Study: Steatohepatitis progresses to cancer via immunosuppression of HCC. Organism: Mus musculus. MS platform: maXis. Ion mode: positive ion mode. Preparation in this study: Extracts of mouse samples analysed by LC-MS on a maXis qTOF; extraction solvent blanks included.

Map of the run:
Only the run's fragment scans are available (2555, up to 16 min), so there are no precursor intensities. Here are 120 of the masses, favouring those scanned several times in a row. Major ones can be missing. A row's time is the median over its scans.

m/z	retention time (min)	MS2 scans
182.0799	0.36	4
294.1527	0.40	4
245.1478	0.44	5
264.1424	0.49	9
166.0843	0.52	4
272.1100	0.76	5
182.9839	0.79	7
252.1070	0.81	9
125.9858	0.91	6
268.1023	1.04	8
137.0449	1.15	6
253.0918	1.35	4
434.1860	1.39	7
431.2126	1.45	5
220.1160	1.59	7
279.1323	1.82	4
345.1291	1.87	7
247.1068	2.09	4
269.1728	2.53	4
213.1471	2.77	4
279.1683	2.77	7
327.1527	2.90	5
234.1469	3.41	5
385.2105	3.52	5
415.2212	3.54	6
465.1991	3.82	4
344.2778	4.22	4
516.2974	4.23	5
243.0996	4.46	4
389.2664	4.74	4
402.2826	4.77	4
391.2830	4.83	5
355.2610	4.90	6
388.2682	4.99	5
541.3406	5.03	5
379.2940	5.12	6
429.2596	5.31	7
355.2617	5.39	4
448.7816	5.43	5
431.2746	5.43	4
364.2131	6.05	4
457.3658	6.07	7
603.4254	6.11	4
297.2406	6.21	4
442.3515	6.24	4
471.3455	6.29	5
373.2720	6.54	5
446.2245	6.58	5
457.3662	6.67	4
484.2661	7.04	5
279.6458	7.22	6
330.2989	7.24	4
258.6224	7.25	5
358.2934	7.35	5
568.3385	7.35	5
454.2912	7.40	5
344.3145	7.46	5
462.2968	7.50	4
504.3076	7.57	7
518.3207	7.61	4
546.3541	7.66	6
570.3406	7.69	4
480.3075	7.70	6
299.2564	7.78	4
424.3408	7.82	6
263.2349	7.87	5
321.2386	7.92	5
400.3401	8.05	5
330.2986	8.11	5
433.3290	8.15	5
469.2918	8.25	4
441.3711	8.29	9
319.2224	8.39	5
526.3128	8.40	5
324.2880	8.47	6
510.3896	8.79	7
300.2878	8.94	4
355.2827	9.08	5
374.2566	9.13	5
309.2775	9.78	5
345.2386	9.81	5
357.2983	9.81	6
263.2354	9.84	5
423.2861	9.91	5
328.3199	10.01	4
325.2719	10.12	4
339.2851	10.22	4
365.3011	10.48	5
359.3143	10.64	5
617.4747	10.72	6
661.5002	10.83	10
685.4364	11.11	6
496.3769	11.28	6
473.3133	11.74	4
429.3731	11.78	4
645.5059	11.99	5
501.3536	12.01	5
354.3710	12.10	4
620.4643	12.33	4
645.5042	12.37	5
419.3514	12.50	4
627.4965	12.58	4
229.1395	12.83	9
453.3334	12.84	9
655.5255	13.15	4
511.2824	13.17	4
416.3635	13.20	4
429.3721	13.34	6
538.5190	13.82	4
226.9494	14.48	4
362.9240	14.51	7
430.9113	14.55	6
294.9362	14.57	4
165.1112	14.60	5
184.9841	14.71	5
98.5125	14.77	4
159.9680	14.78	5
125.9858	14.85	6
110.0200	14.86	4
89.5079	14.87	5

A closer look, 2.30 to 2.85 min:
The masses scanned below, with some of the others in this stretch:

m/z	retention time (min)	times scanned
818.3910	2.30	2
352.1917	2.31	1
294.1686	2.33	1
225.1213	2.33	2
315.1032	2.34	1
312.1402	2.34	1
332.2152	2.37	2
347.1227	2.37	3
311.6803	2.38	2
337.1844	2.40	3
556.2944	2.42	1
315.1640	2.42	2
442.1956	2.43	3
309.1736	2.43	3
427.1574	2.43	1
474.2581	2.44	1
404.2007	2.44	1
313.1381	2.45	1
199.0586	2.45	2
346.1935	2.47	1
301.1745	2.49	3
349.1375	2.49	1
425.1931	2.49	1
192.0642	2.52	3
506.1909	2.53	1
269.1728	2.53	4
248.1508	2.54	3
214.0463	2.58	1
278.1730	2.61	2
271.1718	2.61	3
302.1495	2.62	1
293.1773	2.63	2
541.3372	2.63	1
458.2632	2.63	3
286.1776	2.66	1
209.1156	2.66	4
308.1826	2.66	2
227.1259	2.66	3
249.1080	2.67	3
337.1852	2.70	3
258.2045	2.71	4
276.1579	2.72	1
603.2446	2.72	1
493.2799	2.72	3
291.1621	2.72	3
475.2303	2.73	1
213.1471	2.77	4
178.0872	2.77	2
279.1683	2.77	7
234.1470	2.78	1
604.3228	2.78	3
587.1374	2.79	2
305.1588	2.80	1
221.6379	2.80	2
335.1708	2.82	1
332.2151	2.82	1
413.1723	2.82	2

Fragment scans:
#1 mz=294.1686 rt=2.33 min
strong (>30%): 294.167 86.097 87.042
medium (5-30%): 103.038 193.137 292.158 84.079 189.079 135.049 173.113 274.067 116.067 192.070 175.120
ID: Low-mass fragments fit 103.038 C4H7O3+, 86.097 C5H12N+, 84.079 C5H10N+. Often a marker: 86.097 (leucine or isoleucine immonium), 84.079 (lysine or pipecolate immonium); isomers are possible. No confident formula. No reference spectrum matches.

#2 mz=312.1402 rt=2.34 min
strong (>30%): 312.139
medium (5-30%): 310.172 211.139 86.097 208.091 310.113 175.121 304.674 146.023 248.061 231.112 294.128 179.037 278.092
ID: Losses from the precursor: H2O to 294.128. Low-mass fragments fit 86.097 C5H12N+. Often a marker: 86.097 (leucine or isoleucine immonium); isomers are possible. No confident formula. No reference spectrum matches.

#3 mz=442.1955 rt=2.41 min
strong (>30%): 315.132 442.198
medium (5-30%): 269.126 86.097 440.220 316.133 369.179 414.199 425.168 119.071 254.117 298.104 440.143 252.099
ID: C23H28N3O6+; most likely C23H27N3O6 as [M+H]+. No structure assigned. Estimated probability 0.93. Likely class: Carboxylic acids and derivatives.
Structure candidates for C23H27N3O6 [M+H]+, most likely first: 0.17 CC(C)C1NC(=O)C(N)Cc2ccc(O)c(c2)Oc2ccc(cc2)CC(C(=O)O)NC1=O (in silico) | 0.83 something else
Peak formulas, by exact mass: 442.198 C23H28N3O6+ (precursor) | 425.168 C23H25N2O6+ (loss of NH3) | 414.199 C22H28N3O5+ (loss of CO) | 369.179 C21H25N2O4+ (loss of C2H3NO2) | 316.133 C21H18NO2+ | 315.132 C17H19N2O4+ (loss of C6H9NO2) | 269.126 C16H17N2O2+ (loss of C7H11NO4) | 254.117 C16H16NO2+ (loss of C7H12N2O4) | 252.099 C16H14NO2+ (loss of C7H14N2O4) | 86.097 C5H12N+

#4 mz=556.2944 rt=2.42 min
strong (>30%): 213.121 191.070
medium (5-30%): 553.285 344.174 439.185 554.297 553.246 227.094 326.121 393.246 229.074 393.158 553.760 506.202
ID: C25H42N5O9+; most likely C25H41N5O9 as [M+H]+. No structure assigned. This scan alone may not settle the call. Estimated probability 0.90.
Structure candidates for C25H41N5O9 [M+H]+, most likely first: 0.17 CC(=O)NC(C(=O)NC(C(=O)NC(C(=O)N1CCCC1C(=O)N1CCCC1C(=O)O)C(C)C)C(C)O)C(C)O (in silico) | 0.83 something else
Peak formulas, by exact mass: 393.158 C14H25N4O9+ (loss of C11H17N) | 344.174 C10H26N5O8+ | 326.121 C15H20NO7+ | 229.074 C16H9N2+ | 191.070 C11H11O3+

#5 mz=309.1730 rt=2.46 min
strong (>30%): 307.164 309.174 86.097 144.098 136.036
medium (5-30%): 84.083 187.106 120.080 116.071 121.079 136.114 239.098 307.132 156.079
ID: Low-mass fragments fit 120.080 C8H10N+, 86.097 C5H12N+. Often a marker: 120.080 (phenylalanine immonium), 86.097 (leucine or isoleucine immonium); isomers are possible. No confident formula. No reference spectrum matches.

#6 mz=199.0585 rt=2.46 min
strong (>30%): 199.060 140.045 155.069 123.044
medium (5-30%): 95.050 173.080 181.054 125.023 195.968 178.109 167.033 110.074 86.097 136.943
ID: Losses from the precursor: CO2 to 155.069. Low-mass fragments fit 95.050 C6H7O+. No confident formula. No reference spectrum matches.

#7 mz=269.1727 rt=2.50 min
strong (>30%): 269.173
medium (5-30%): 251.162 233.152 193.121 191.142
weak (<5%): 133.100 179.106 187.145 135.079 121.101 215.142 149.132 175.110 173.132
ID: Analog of 14-Hydroxy-Parthenolide (C=C1C(=O)OC2C1CCC(CO)=CCCC1(C)OC21); mass difference +4.0313, +H4. Formula C15H24O4, [M+H]+. The formula is firmer than the structure.
Peak formulas, by exact mass: 269.173 C15H25O4+ (precursor) | 251.162 C15H23O3+ (loss of H2O) | 233.152 C15H21O2+ (loss of 2 H2O) | 215.142 C15H19O+ (loss of 3 H2O) | 193.121 C12H17O2+ (loss of C3H8O2) | 191.142 C13H19O+ (loss of C2H6O3) | 175.110 C12H15O+ | 173.132 C13H17+ | 149.132 C11H17+ (loss of C4H8O4) | 135.079 C9H11O+ (loss of C6H14O3) | 133.100 C10H13+ (loss of C5H12O4) | 121.101 C9H13+ (loss of C6H12O4)

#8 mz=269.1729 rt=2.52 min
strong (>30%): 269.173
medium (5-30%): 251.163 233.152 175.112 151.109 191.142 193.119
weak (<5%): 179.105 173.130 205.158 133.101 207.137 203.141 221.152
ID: C15H25O4+; most likely C15H24O4 as [M+H]+. No structure assigned. Estimated probability 0.81.
Peak formulas, by exact mass: 269.173 C15H25O4+ (precursor) | 251.163 C15H23O3+ (loss of H2O) | 233.152 C15H21O2+ (loss of 2 H2O) | 221.152 C14H21O2+ (loss of CH4O2) | 207.137 C13H19O2+ (loss of C2H6O2) | 205.158 C14H21O+ (loss of CH2O2 + H2O) | 203.141 C14H19O+ | 191.142 C13H19O+ (loss of C2H6O3) | 179.105 C11H15O2+ (loss of C4H10O2) | 175.112 C12H15O+ | 133.101 C10H13+ (loss of C5H12O4)

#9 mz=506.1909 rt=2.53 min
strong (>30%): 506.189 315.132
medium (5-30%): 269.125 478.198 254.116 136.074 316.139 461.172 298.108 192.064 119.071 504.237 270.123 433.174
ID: C27H28N3O7+; most likely C27H27N3O7 as [M+H]+. No structure assigned. Estimated probability 0.94.
Structure candidates for C27H27N3O7 [M+H]+, most likely first: 0.14 NC1Cc2ccc(O)c(c2)Oc2ccc(cc2)CC(C(=O)O)NC(=O)C(Cc2ccc(O)cc2)NC1=O (in silico) | 0.03 NC1Cc2ccc(cc2)Oc2cc(ccc2O)CC(C(=O)O)N=C(O)C(Cc2ccc(O)cc2)N=C1O (in silico) | 0.83 something else
Peak formulas, by exact mass: 506.189 C27H28N3O7+ (precursor) | 478.198 C26H28N3O6+ (loss of CO) | 461.172 C26H25N2O6+ (loss of CH3NO) | 433.174 C25H25N2O5+ (loss of C2H3NO2) | 315.132 C17H19N2O4+ (loss of C10H9NO3) | 298.108 C17H16NO4+ | 270.123 C15H16N3O2+ | 254.116 C16H16NO2+ | 192.064 C10H10NO3+ | 136.074 C8H10NO+

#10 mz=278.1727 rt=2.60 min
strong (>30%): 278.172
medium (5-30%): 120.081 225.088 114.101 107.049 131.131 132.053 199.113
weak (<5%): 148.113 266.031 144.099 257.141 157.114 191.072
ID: Low-mass fragments fit 120.081 C8H10N+, 114.101 C5H12N3+. Often a marker: 120.081 (phenylalanine immonium); isomers are possible. No confident formula. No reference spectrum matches.

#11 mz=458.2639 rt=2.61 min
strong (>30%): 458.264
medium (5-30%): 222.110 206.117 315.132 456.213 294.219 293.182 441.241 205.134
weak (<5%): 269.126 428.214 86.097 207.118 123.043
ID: C25H36N3O5+; most likely C25H35N3O5 as [M+H]+. No structure assigned. Estimated probability 0.91. Likely class: Phenols.
Peak formulas, by exact mass: 458.264 C25H36N3O5+ (precursor) | 428.214 C23H30N3O5+ (loss of C2H6) | 315.132 C17H19N2O4+ (loss of C8H17NO) | 294.219 C21H28N+ (loss of C4H8N2O5) | 293.182 C16H25N2O3+ (loss of C9H11NO2) | 269.126 C16H17N2O2+ (loss of C9H19NO3) | 222.110 C12H16NO3+ | 206.117 C12H16NO2+ | 205.134 C12H17N2O+ | 123.043 C7H7O2+ | 86.097 C5H12N+

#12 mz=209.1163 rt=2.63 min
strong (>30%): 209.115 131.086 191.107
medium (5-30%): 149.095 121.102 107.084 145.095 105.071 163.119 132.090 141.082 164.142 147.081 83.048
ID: Composition C12H17O3+; not identified further. Estimated probability 0.99.
Peak formulas, by exact mass: 209.115 C12H17O3+ (precursor) | 191.107 C12H15O2+ (loss of H2O) | 149.095 C10H13O+ (loss of C2H4O2) | 131.086 C10H11+ (loss of C2H6O3) | 107.084 C8H11+ (loss of C4H6O3) | 83.048 C5H7O+ (loss of C7H10O2)

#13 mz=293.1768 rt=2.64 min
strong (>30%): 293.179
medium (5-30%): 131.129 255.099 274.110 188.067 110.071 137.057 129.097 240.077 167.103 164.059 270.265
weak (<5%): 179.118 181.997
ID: Low-mass fragments fit 131.129 C5H15N4+. No confident formula. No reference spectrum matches.

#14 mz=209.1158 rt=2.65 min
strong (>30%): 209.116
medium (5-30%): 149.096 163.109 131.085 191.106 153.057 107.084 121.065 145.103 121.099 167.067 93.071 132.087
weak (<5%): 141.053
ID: Composition C12H17O3+; not identified further. Estimated probability 0.99.
Peak formulas, by exact mass: 209.116 C12H17O3+ (precursor) | 191.106 C12H15O2+ (loss of H2O) | 163.109 C11H15O+ (loss of CH2O2) | 149.096 C10H13O+ (loss of C2H4O2) | 141.053 C7H9O3+ (loss of C5H8) | 131.085 C10H11+ (loss of C2H6O3) | 121.099 C9H13+ (loss of C3H4O3) | 121.065 C8H9O+ (loss of C4H8O2) | 107.084 C8H11+ (loss of C4H6O3)

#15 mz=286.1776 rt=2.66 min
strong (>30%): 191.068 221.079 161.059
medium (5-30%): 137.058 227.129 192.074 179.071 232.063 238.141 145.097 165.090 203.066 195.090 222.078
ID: No confident formula. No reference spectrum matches.

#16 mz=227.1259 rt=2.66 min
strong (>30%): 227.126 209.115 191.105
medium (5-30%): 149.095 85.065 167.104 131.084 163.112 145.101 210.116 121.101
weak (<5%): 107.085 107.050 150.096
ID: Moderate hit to 12-hydroxyjasmonic acid, O=C1CCC(CC(=O)O)C1CC=CCCO; C12H18O4 as [M+H]+. The formula is firmer than the structure. Compound class: Lipids and lipid-like molecules / Fatty Acyls.
Peak formulas, by exact mass: 227.126 C12H19O4+ (precursor) | 209.115 C12H17O3+ (loss of H2O) | 191.105 C12H15O2+ (loss of 2 H2O) | 163.112 C11H15O+ (loss of CH2O2 + H2O) | 149.095 C10H13O+ (loss of C2H6O3) | 145.101 C11H13+ | 131.084 C10H11+ | 85.065 C5H9O+ (loss of C7H10O3)

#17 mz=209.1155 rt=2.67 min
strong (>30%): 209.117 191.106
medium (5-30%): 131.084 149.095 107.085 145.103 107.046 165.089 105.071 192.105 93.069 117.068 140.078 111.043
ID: Elutes with scan 16, and together they fit one molecule, C12H18O4, as [M+H]+ there and [M+H-H2O]+ here. That would make the ion C12H17O3+.
Peak formulas, by exact mass: 209.117 C12H17O3+ (precursor) | 191.106 C12H15O2+ (loss of H2O) | 165.089 C10H13O2+ (loss of C2H4O) | 149.095 C10H13O+ (loss of C2H4O2) | 131.084 C10H11+ (loss of C2H6O3) | 117.068 C9H9+ (loss of C3H8O3) | 111.043 C6H7O2+ (loss of C6H10O) | 107.085 C8H11+ (loss of C4H6O3) | 93.069 C7H9+ (loss of C5H8O3)

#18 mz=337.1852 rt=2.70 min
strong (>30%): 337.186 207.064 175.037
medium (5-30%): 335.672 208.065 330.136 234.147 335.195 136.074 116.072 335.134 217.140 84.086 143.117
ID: [M+H]+ of C16H24N4O4; best candidate, uncertain: Sinapoylagmatine, COc1cc(C=CC(=O)NCCCCN=C(N)N)cc(OC)c1O. Estimated probability 0.61. Likely class: Cinnamic acids and derivatives. This scan alone may not settle the call.
Structure candidates for C16H24N4O4 [M+H]+, most likely first: 0.61 Sinapoylagmatine, COc1cc(C=CC(=O)NCCCCN=C(N)N)cc(OC)c1O | 0.39 something else
Peak formulas, by exact mass: 337.186 C16H25N4O4+ (precursor) | 234.147 C14H20NO2+ (loss of C2H5N3O2) | 207.064 C11H11O4+ (loss of C5H14N4) | 175.037 C10H7O3+ (loss of C6H18N4O) | 143.117 C7H15N2O+ (loss of C9H10N2O3) | 136.074 C8H10NO+

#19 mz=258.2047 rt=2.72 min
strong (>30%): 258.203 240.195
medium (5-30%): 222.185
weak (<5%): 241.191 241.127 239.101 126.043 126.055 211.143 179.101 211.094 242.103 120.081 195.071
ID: C14H28NO3+; most likely C14H27NO3 as [M+H]+. No structure assigned. Estimated probability 0.83.
Peak formulas, by exact mass: 258.203 C14H28NO3+ (precursor) | 240.195 C14H26NO2+ (loss of H2O) | 222.185 C14H24NO+ (loss of 2 H2O) | 126.055 C6H8NO2+ | 120.081 C8H10N+

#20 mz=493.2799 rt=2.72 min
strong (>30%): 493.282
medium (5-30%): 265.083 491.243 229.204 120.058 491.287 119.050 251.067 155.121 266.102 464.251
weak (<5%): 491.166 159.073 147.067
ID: No confident formula. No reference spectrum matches.

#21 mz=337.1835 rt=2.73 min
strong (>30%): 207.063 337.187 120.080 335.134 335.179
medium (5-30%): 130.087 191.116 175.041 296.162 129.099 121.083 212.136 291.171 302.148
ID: Composition C16H25N4O4+; not identified further. This scan alone may not settle the call.

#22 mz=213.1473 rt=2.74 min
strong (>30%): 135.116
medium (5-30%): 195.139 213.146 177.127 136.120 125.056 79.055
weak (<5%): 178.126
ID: C12H21O3+; most likely C12H20O3 as [M+H]+. No structure assigned. This scan alone may not settle the call. Estimated probability 0.92.
Structure candidates for C12H20O3 [M+H]+, most likely first: 0.24 cucurbic acid, CCC=CCC1C(O)CCC1CC(=O)O | 0.76 something else
Peak formulas, by exact mass: 213.146 C12H21O3+ (precursor) | 177.127 C12H17O+ (loss of 2 H2O) | 135.116 C10H15+ (loss of C2H6O3)

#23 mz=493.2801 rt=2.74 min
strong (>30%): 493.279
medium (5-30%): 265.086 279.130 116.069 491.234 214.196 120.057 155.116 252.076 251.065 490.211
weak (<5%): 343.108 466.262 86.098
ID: Low-mass fragments fit 116.069 C5H10NO2+. No confident formula. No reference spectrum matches.

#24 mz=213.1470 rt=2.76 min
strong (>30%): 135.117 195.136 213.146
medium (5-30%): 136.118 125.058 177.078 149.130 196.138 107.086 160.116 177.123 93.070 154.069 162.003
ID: C12H21O3+; most likely C12H20O3 as [M+H]+. No structure assigned. Estimated probability 0.94.
Structure candidates for C12H20O3 [M+H]+, most likely first: 0.26 cucurbic acid, CCC=CCC1C(O)CCC1CC(=O)O | 0.74 something else
Peak formulas, by exact mass: 213.146 C12H21O3+ (precursor) | 195.136 C12H19O2+ (loss of H2O) | 149.130 C11H17+ (loss of CH2O2 + H2O) | 135.117 C10H15+ (loss of C2H6O3) | 125.058 C7H9O2+ (loss of C5H12O) | 107.086 C8H11+ (loss of C4H10O3) | 93.070 C7H9+ (loss of C5H12O3)

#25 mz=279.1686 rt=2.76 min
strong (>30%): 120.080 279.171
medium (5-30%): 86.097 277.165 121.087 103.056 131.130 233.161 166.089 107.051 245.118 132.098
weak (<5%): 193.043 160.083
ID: C15H23N2O3+; most likely C15H22N2O3 as [M+H]+. No structure assigned. Estimated probability 0.84. Likely class: Carboxylic acids and derivatives. This scan alone may not settle the call.
Peak formulas, by exact mass: 279.171 C15H23N2O3+ (precursor) | 120.080 C8H10N+ (loss of C7H13NO3) | 86.097 C5H12N+ (loss of C10H11NO3)

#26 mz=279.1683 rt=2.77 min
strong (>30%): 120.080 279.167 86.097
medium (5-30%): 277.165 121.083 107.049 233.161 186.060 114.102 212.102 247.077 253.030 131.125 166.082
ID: C15H23N2O3+; most likely C15H22N2O3 as [M+H]+. No structure assigned. Estimated probability 0.97. Likely class: Carboxylic acids and derivatives.
Peak formulas, by exact mass: 279.167 C15H23N2O3+ (precursor) | 120.080 C8H10N+ (loss of C7H13NO3) | 107.049 C7H7O+ (loss of C8H16N2O2) | 86.097 C5H12N+ (loss of C10H11NO3)

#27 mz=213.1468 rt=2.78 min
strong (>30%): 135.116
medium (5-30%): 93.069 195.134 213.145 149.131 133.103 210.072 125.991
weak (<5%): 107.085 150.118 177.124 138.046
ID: C12H21O3+; most likely C12H20O3 as [M+H]+. No structure assigned. This scan alone may not settle the call. Estimated probability 0.92.
Structure candidates for C12H20O3 [M+H]+, most likely first: 0.24 cucurbic acid, CCC=CCC1C(O)CCC1CC(=O)O | 0.76 something else
Peak formulas, by exact mass: 213.145 C12H21O3+ (precursor) | 149.131 C11H17+ (loss of CH2O2 + H2O) | 135.116 C10H15+ (loss of C2H6O3) | 107.085 C8H11+ (loss of C4H10O3) | 93.069 C7H9+ (loss of C5H12O3)

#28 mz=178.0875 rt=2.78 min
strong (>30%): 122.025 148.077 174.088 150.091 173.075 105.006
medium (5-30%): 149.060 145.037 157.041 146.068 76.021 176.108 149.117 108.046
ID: Losses from the precursor: CH2O to 148.077, C4H8 to 122.025. No confident formula. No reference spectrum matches.

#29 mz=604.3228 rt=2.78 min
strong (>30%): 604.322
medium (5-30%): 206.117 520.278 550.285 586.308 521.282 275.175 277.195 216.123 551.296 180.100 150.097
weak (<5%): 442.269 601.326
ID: Losses from the precursor: H2O to 586.308, C6H10O5 to 442.269. No confident formula. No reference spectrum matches.

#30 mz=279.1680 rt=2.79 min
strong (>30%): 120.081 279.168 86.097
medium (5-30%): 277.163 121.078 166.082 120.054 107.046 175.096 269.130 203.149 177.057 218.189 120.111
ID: C15H23N2O3+; most likely C15H22N2O3 as [M+H]+. No structure assigned. Estimated probability 0.83.
Peak formulas, by exact mass: 279.168 C15H23N2O3+ (precursor) | 120.081 C8H10N+ (loss of C7H13NO3) | 107.046 C2H7N2O3+ (loss of C13H16) | 86.097 C5H12N+ (loss of C10H11NO3)

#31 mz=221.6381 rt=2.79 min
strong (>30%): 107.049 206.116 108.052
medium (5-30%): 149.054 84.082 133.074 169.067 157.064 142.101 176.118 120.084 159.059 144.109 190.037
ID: No confident formula. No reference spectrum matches.

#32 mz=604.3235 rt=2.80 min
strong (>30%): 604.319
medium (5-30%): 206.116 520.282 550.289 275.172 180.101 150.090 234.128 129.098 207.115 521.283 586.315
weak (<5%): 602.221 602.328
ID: Losses from the precursor: H2O to 586.315, 3 H2O to 550.289. Formula candidates: C36H46NO7+ 0.52; C29H51NO10P+ 0.39. The first would be C36H45NO7 as [M+H]+. If C36H46NO7+: assigned product ions: 586.315 C36H44NO6+, 520.282 C35H38NO3+, 234.128 C17H16N+, 207.115 C16H15+, 206.116 C12H16NO2+, 180.101 C10H14NO2+, 150.090 C9H12NO+. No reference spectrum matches.

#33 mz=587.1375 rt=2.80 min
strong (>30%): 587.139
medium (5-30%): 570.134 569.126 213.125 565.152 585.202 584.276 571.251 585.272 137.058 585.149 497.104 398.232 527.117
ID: Losses from the precursor: H2O to 569.126, C2H4O2 to 527.117. Formula candidates: C29H23N4O10+ 0.14. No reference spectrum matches.

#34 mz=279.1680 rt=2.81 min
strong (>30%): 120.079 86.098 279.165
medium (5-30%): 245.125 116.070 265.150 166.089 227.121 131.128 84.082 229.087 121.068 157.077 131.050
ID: Low-mass fragments fit 131.128 C5H15N4+, 116.070 C5H10NO2+, 84.082 C5H10N+. No confident formula. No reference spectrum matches.

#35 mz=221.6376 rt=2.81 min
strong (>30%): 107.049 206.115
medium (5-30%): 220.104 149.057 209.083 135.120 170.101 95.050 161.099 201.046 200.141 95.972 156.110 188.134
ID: No confident formula. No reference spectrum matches.

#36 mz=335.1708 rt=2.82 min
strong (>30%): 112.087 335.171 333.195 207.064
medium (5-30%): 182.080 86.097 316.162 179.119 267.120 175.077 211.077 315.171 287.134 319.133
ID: Low-mass fragments fit 86.097 C5H12N+. Often a marker: 86.097 (leucine or isoleucine immonium); isomers are possible. No confident formula. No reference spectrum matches.

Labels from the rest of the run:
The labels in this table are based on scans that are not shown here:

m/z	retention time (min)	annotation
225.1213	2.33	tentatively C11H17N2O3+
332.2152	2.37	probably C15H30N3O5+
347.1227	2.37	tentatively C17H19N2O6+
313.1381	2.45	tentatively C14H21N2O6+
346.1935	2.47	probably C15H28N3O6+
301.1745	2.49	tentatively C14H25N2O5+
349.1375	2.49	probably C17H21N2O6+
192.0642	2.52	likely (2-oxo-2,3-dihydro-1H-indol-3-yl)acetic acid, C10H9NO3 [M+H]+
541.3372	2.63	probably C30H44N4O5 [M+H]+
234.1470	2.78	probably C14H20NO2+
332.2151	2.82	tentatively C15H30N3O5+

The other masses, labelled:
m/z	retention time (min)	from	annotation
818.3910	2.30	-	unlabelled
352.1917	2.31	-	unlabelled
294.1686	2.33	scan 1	unlabelled
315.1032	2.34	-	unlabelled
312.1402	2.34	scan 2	unlabelled
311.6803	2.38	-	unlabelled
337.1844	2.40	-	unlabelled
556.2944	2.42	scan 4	probably C25H41N5O9 [M+H]+
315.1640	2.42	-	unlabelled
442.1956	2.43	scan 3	probably C23H27N3O6 [M+H]+
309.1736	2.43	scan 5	unlabelled
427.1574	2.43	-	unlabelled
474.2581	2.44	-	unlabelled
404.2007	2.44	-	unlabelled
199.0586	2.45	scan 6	unlabelled
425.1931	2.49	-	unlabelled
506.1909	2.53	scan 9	probably C27H27N3O7 [M+H]+
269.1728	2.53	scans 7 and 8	probably C15H24O4 [M+H]+
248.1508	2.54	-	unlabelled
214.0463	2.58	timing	probably [M+Na]+ of the molecule that gives 192.0642 (likely (2-oxo-2,3-dihydro-1H-indol-3-yl)acetic acid)
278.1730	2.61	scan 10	unlabelled
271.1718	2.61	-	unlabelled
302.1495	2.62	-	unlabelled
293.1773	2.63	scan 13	unlabelled
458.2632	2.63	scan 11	probably C25H35N3O5 [M+H]+
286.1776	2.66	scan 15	unlabelled
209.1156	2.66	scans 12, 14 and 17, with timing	probably [M+H-H2O]+ of the molecule that gives 227.1259 (tentatively 12-hydroxyjasmonic acid or an isomer)
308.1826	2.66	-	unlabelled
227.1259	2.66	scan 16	tentatively 12-hydroxyjasmonic acid or an isomer, C12H18O4 [M+H]+
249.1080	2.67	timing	probably [M+Na]+ of the molecule that gives 227.1259 (tentatively 12-hydroxyjasmonic acid or an isomer)
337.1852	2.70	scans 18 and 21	tentatively Sinapoylagmatine, C16H24N4O4 [M+H]+
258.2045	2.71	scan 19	probably C14H27NO3 [M+H]+
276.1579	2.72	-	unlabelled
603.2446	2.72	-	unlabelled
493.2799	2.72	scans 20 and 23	unlabelled
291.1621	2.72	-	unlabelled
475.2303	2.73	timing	probably [2M+Na]+ of the molecule that gives 227.1259 (tentatively 12-hydroxyjasmonic acid or an isomer)
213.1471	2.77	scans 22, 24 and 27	probably C12H20O3 [M+H]+
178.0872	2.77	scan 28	unlabelled
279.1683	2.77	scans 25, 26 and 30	probably C15H22N2O3 [M+H]+
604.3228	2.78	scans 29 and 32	unlabelled
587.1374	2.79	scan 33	unlabelled
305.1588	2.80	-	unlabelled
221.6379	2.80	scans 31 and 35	unlabelled
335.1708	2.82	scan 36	unlabelled
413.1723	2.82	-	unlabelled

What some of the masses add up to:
- At 2.52 min, 2 masses probably come from one molecule, likely (2-oxo-2,3-dihydro-1H-indol-3-yl)acetic acid (C10H9NO3): 192.0642 [M+H]+ and 214.0463 [M+Na]+.
- At 2.66 min, 4 masses probably come from one molecule, tentatively 12-hydroxyjasmonic acid or an isomer (C12H18O4): 227.1259 [M+H]+, 249.1080 [M+Na]+, 209.1156 [M+H-H2O]+ and 475.2303 [2M+Na]+.